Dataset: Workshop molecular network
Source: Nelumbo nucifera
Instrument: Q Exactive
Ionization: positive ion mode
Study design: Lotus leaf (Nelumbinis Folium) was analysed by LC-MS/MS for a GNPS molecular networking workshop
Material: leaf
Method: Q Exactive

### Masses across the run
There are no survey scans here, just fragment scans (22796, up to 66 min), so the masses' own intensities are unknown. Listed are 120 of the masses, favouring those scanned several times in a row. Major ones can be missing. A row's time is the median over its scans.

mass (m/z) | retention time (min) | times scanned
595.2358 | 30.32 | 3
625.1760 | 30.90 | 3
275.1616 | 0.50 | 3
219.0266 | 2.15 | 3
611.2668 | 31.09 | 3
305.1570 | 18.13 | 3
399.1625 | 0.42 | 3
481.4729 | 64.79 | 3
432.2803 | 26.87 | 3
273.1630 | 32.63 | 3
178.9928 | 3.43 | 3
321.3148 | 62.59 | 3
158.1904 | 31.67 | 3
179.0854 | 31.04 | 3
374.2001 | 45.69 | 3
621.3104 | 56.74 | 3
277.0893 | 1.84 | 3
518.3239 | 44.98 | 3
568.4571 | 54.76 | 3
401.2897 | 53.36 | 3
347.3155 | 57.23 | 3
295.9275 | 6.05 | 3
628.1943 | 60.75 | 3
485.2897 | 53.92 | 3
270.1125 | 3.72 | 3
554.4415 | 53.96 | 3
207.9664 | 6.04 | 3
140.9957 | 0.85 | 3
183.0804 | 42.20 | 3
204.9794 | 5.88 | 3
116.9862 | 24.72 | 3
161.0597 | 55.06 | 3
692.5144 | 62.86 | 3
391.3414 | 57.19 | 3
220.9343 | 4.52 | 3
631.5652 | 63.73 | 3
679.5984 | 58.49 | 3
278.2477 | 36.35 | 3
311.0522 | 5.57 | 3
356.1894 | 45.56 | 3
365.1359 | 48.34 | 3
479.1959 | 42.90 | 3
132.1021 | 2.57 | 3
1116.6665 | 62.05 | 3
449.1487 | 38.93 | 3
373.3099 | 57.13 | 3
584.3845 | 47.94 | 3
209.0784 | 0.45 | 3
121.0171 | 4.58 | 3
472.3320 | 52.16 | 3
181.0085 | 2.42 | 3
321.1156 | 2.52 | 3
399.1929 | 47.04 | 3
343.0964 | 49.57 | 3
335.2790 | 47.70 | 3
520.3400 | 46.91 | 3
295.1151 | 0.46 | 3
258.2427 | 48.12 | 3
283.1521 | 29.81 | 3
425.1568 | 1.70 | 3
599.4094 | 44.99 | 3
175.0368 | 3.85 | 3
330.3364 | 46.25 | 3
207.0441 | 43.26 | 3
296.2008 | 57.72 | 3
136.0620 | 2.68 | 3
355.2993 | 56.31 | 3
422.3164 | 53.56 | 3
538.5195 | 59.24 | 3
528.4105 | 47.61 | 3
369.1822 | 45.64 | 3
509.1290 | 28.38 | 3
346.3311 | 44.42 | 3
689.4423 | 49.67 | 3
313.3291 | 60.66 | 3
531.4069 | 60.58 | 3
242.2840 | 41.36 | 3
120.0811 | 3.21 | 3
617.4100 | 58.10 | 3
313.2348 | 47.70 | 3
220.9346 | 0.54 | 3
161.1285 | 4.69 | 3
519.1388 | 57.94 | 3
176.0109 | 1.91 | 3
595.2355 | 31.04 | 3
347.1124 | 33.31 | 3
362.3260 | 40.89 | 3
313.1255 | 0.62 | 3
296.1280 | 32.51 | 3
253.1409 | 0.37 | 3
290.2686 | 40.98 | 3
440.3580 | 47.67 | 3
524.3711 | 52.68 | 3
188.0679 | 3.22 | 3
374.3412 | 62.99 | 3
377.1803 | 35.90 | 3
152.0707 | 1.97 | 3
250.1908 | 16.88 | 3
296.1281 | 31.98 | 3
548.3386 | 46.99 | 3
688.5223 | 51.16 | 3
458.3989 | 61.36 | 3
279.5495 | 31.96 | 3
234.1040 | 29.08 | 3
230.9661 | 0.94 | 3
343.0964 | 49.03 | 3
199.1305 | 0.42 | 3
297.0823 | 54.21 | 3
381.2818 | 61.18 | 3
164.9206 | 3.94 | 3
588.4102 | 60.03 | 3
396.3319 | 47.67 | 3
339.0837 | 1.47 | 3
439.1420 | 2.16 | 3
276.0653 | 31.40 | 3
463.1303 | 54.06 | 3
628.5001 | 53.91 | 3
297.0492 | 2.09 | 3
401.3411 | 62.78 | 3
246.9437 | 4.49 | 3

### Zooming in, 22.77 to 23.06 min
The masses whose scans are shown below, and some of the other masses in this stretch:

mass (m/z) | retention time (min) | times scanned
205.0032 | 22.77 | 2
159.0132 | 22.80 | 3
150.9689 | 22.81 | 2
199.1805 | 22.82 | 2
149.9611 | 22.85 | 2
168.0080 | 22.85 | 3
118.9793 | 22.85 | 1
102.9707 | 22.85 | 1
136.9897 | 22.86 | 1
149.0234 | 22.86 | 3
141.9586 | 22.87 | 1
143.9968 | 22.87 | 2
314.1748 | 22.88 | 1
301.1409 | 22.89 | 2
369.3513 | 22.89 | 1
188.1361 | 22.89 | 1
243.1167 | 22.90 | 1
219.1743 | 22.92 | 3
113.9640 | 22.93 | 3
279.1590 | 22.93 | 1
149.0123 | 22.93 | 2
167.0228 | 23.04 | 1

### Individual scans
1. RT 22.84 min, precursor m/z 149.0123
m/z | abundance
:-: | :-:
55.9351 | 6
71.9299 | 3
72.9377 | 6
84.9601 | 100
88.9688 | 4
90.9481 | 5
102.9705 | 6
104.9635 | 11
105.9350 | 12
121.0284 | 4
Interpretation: Likely inorganic or metal-containing ion.

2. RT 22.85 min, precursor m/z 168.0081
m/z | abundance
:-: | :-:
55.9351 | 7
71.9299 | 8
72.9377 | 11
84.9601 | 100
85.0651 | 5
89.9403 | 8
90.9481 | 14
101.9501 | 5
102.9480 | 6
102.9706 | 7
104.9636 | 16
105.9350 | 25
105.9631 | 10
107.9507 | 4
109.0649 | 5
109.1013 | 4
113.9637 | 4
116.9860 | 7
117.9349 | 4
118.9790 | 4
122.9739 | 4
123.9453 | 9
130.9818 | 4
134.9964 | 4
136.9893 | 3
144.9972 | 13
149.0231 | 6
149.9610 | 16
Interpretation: Likely inorganic or metal-containing ion.

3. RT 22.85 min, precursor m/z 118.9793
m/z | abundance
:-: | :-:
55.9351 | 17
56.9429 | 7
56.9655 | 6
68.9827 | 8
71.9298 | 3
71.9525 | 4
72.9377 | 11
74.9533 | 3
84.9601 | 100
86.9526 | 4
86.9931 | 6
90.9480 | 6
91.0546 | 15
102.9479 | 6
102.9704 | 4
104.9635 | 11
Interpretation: Likely inorganic or metal-containing ion.

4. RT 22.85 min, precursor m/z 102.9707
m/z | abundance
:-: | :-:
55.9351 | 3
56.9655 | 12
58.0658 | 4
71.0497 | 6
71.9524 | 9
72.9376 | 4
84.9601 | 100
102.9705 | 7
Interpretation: Likely inorganic or metal-containing ion.

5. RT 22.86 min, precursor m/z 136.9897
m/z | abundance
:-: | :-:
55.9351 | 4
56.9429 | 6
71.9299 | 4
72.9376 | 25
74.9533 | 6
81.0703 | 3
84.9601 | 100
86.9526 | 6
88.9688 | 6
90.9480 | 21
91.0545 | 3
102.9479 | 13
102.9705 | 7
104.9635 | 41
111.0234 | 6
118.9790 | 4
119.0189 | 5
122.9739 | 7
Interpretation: Likely inorganic or metal-containing ion.

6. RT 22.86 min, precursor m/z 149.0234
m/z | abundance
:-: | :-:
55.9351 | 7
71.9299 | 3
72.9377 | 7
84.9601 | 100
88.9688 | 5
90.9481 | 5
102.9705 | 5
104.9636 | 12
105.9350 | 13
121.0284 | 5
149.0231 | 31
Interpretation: The ion is C8H5O3+. May be an in-source fragment. Much of the strong signal is not assigned to this ion.

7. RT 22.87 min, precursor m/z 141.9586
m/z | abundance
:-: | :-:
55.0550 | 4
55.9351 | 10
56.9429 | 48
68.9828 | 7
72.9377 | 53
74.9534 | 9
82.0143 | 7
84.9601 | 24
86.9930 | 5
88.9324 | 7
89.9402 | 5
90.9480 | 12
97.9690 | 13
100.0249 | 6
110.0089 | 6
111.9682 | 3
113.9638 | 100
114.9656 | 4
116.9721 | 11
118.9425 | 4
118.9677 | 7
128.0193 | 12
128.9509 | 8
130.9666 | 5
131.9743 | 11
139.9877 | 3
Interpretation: Likely inorganic or metal-containing ion.

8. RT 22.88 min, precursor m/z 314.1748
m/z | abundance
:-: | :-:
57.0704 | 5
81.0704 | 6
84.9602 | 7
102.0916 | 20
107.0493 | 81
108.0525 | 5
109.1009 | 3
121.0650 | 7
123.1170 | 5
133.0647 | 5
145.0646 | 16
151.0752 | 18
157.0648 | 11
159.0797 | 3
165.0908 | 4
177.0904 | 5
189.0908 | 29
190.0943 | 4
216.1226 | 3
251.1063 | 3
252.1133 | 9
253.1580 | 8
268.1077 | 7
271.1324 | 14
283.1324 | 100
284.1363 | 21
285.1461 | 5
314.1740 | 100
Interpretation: Assigned product ions: 283.1324 C18H19O3+, 189.0908 C12H13O2+, 107.0493 C7H7O+. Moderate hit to Armepavine, COc1cc2c(cc1OC)C(Cc1ccc(O)cc1)N(C)CC2; C19H23NO3 as [M+H]+. The formula is firmer than the structure.

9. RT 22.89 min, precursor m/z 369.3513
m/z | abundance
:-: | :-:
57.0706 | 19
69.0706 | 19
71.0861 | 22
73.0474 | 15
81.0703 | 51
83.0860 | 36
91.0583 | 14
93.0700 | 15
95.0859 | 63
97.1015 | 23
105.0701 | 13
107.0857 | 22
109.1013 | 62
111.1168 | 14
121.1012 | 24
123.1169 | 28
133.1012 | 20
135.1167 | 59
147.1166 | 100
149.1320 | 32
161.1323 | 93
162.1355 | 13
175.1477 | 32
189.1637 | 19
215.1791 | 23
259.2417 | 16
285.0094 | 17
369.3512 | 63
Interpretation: Peaks explained: 161.1323 C12H17+, 147.1166 C11H15+, 135.1167 C10H15+, 109.1013 C8H13+, 95.0859 C7H11+, 81.0703 C6H9+. The ion is C27H45+. Likely class: Steroids and steroid derivatives.

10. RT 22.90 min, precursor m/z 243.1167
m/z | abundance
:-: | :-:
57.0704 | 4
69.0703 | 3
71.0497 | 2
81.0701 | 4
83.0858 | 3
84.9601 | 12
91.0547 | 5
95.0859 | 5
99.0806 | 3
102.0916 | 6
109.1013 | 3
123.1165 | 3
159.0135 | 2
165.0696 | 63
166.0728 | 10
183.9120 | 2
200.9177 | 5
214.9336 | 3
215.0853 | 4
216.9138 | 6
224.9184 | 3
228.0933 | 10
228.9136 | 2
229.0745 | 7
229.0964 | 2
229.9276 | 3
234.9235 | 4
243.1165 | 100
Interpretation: Neutral losses: C6H6 to 165.0696. Fragments: 215.0853 C17H11+, 165.0696 C13H9+, 91.0547 C7H7+. Tentatively Triphenylmethanol, OC(c1ccccc1)(c1ccccc1)c1ccccc1 (C19H16O, [M+H-H2O]+).
Ranked candidates:
Triphenylmethanol, OC(c1ccccc1)(c1ccccc1)c1ccccc1 as [M+H-H2O]+ (56%)
9-phenyl-9H-fluorene, c1ccc(C2c3ccccc3-c3ccccc32)cc1 as [M+H]+ (3%)
not listed (41%)

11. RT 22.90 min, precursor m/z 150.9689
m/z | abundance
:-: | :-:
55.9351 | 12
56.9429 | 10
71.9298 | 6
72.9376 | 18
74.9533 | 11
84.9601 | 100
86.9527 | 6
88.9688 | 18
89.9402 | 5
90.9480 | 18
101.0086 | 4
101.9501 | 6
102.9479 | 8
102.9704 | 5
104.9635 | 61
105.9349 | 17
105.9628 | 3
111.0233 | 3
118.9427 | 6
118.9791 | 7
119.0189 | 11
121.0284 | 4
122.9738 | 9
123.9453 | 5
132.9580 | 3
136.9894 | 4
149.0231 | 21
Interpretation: Likely inorganic or metal-containing ion.

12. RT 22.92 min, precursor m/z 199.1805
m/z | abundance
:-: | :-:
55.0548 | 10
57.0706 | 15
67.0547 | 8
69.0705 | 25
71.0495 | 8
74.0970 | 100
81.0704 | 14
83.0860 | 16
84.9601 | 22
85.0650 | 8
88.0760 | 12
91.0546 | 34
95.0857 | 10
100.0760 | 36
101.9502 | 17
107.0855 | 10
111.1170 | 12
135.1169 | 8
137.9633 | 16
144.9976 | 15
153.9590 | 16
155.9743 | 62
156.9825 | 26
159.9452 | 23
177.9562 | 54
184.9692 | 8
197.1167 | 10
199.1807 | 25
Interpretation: Best ion formula, uncertain: C11H23N2O+. The call may need more than this one scan.
Ranked candidates for C11H22N2O [M+H]+:
3-cyclohexyl-1,1-diethylurea, CCN(CC)C(=O)NC1CCCCC1 (23%)
not listed (77%)

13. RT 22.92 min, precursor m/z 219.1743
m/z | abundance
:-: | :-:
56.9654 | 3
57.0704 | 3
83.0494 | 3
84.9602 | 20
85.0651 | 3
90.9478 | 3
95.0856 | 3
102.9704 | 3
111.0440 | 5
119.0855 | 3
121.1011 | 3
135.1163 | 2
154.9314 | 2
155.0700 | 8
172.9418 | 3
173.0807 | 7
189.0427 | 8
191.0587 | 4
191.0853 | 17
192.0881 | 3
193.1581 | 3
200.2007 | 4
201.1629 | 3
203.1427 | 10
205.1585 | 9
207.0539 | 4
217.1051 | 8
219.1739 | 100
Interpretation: The ion is C15H23O+.

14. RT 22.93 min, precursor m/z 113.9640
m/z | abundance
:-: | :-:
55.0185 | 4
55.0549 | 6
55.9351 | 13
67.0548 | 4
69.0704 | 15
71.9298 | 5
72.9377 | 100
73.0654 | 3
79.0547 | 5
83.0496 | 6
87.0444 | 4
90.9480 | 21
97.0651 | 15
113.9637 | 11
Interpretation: Likely iron adduct ion: FeC2H4NO+.

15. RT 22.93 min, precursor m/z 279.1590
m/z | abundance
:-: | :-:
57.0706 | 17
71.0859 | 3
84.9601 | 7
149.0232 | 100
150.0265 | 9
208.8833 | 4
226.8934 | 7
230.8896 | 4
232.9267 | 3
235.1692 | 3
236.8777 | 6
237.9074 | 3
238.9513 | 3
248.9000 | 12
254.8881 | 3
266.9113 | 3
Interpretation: Assigned ions: 149.0232 C8H5O3+, 57.0706 C4H9+. The ion is C16H23O4+. Likely class: Benzene and substituted derivatives.
Ranked candidates for C16H22O4 [M+H]+:
Octyl hydrogen phthalate, CCCCCCCCOC(=O)c1ccccc1C(=O)O (11%)
Diisobutyl phthalate, CC(C)COC(=O)c1ccccc1C(=O)OCC(C)C (8%)
MEHP, CCCCC(CC)COC(=O)c1ccccc1C(=O)O (6%)
Dibutyl phthalate, CCCCOC(=O)c1ccccc1C(=O)OCCCC (5%)
not listed (70%)

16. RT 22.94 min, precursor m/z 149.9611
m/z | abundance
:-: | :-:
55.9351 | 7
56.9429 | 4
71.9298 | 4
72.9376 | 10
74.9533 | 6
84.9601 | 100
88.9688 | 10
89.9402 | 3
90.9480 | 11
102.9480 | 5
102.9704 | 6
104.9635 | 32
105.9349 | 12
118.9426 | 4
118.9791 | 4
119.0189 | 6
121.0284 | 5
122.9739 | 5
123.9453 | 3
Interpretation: Likely inorganic or metal-containing ion.

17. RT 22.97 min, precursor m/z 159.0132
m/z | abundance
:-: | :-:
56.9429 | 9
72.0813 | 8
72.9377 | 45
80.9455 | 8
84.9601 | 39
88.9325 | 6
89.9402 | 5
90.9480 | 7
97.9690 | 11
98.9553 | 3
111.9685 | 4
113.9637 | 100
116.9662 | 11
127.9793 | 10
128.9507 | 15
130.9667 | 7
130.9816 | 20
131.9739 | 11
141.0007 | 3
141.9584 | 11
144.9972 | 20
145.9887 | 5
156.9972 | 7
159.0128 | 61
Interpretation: Likely inorganic or metal-containing ion.

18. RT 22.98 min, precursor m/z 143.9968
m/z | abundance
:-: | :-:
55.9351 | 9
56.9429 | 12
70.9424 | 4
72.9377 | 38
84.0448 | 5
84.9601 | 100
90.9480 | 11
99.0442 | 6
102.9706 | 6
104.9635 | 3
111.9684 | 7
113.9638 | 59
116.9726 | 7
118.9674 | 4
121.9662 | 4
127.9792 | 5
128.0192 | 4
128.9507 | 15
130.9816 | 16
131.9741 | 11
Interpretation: Likely inorganic or metal-containing ion.

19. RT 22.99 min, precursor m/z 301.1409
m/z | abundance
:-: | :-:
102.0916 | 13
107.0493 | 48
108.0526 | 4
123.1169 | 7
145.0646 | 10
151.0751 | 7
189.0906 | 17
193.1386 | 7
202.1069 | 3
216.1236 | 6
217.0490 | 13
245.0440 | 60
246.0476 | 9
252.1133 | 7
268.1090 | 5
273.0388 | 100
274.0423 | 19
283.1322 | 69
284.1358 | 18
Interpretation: The ion is C16H22NaO4+. This ion alone may not settle the call.

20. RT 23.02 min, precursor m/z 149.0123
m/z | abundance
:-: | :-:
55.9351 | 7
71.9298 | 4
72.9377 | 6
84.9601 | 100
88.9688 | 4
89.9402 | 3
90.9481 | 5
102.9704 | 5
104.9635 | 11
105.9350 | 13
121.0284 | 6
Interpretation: Likely inorganic or metal-containing ion.

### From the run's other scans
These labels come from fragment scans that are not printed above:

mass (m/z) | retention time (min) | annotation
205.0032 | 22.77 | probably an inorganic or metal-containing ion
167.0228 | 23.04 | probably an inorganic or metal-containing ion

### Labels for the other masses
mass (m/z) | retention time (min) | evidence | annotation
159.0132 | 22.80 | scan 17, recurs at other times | probably an inorganic or metal-containing ion (perhaps background, or a peak's tail)
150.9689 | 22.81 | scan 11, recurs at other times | probably an inorganic or metal-containing ion (perhaps background, or a peak's tail)
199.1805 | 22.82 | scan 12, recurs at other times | tentatively C11H23N2O+ (perhaps background, or a peak's tail)
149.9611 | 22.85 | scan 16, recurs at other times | probably an inorganic or metal-containing ion (perhaps background, or a peak's tail)
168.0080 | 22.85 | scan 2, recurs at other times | probably an inorganic or metal-containing ion (perhaps background, or a peak's tail)
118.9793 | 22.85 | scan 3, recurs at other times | probably an inorganic or metal-containing ion (perhaps background, or a peak's tail)
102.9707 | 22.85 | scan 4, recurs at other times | probably an inorganic or metal-containing ion (perhaps background, or a peak's tail)
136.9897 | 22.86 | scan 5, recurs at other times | probably an inorganic or metal-containing ion (perhaps background, or a peak's tail)
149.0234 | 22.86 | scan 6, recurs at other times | probably C8H5O3+ (the spectrum may be mixed) (perhaps background, or a peak's tail)
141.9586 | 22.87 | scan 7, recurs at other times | probably an inorganic or metal-containing ion (perhaps background, or a peak's tail)
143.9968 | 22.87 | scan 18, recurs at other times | probably an inorganic or metal-containing ion (perhaps background, or a peak's tail)
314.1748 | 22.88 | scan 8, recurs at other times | tentatively Armepavine or an isomer, C19H23NO3 [M+H]+ (perhaps background, or a peak's tail)
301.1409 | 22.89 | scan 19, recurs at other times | probably C16H22NaO4+ (perhaps background, or a peak's tail)
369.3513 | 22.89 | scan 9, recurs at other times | C27H45+ (perhaps background, or a peak's tail)
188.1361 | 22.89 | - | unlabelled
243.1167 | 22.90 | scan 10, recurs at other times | tentatively Triphenylmethanol, C19H16O [M+H-H2O]+ (perhaps background, or a peak's tail)
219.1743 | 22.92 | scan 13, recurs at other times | probably C15H23O+ (perhaps background, or a peak's tail)
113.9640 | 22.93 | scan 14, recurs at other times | probably an iron adduct ion (perhaps background, or a peak's tail)
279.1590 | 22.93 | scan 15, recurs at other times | C16H23O4+ (perhaps background, or a peak's tail)
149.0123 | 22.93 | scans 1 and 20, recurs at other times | probably an inorganic or metal-containing ion (perhaps background, or a peak's tail)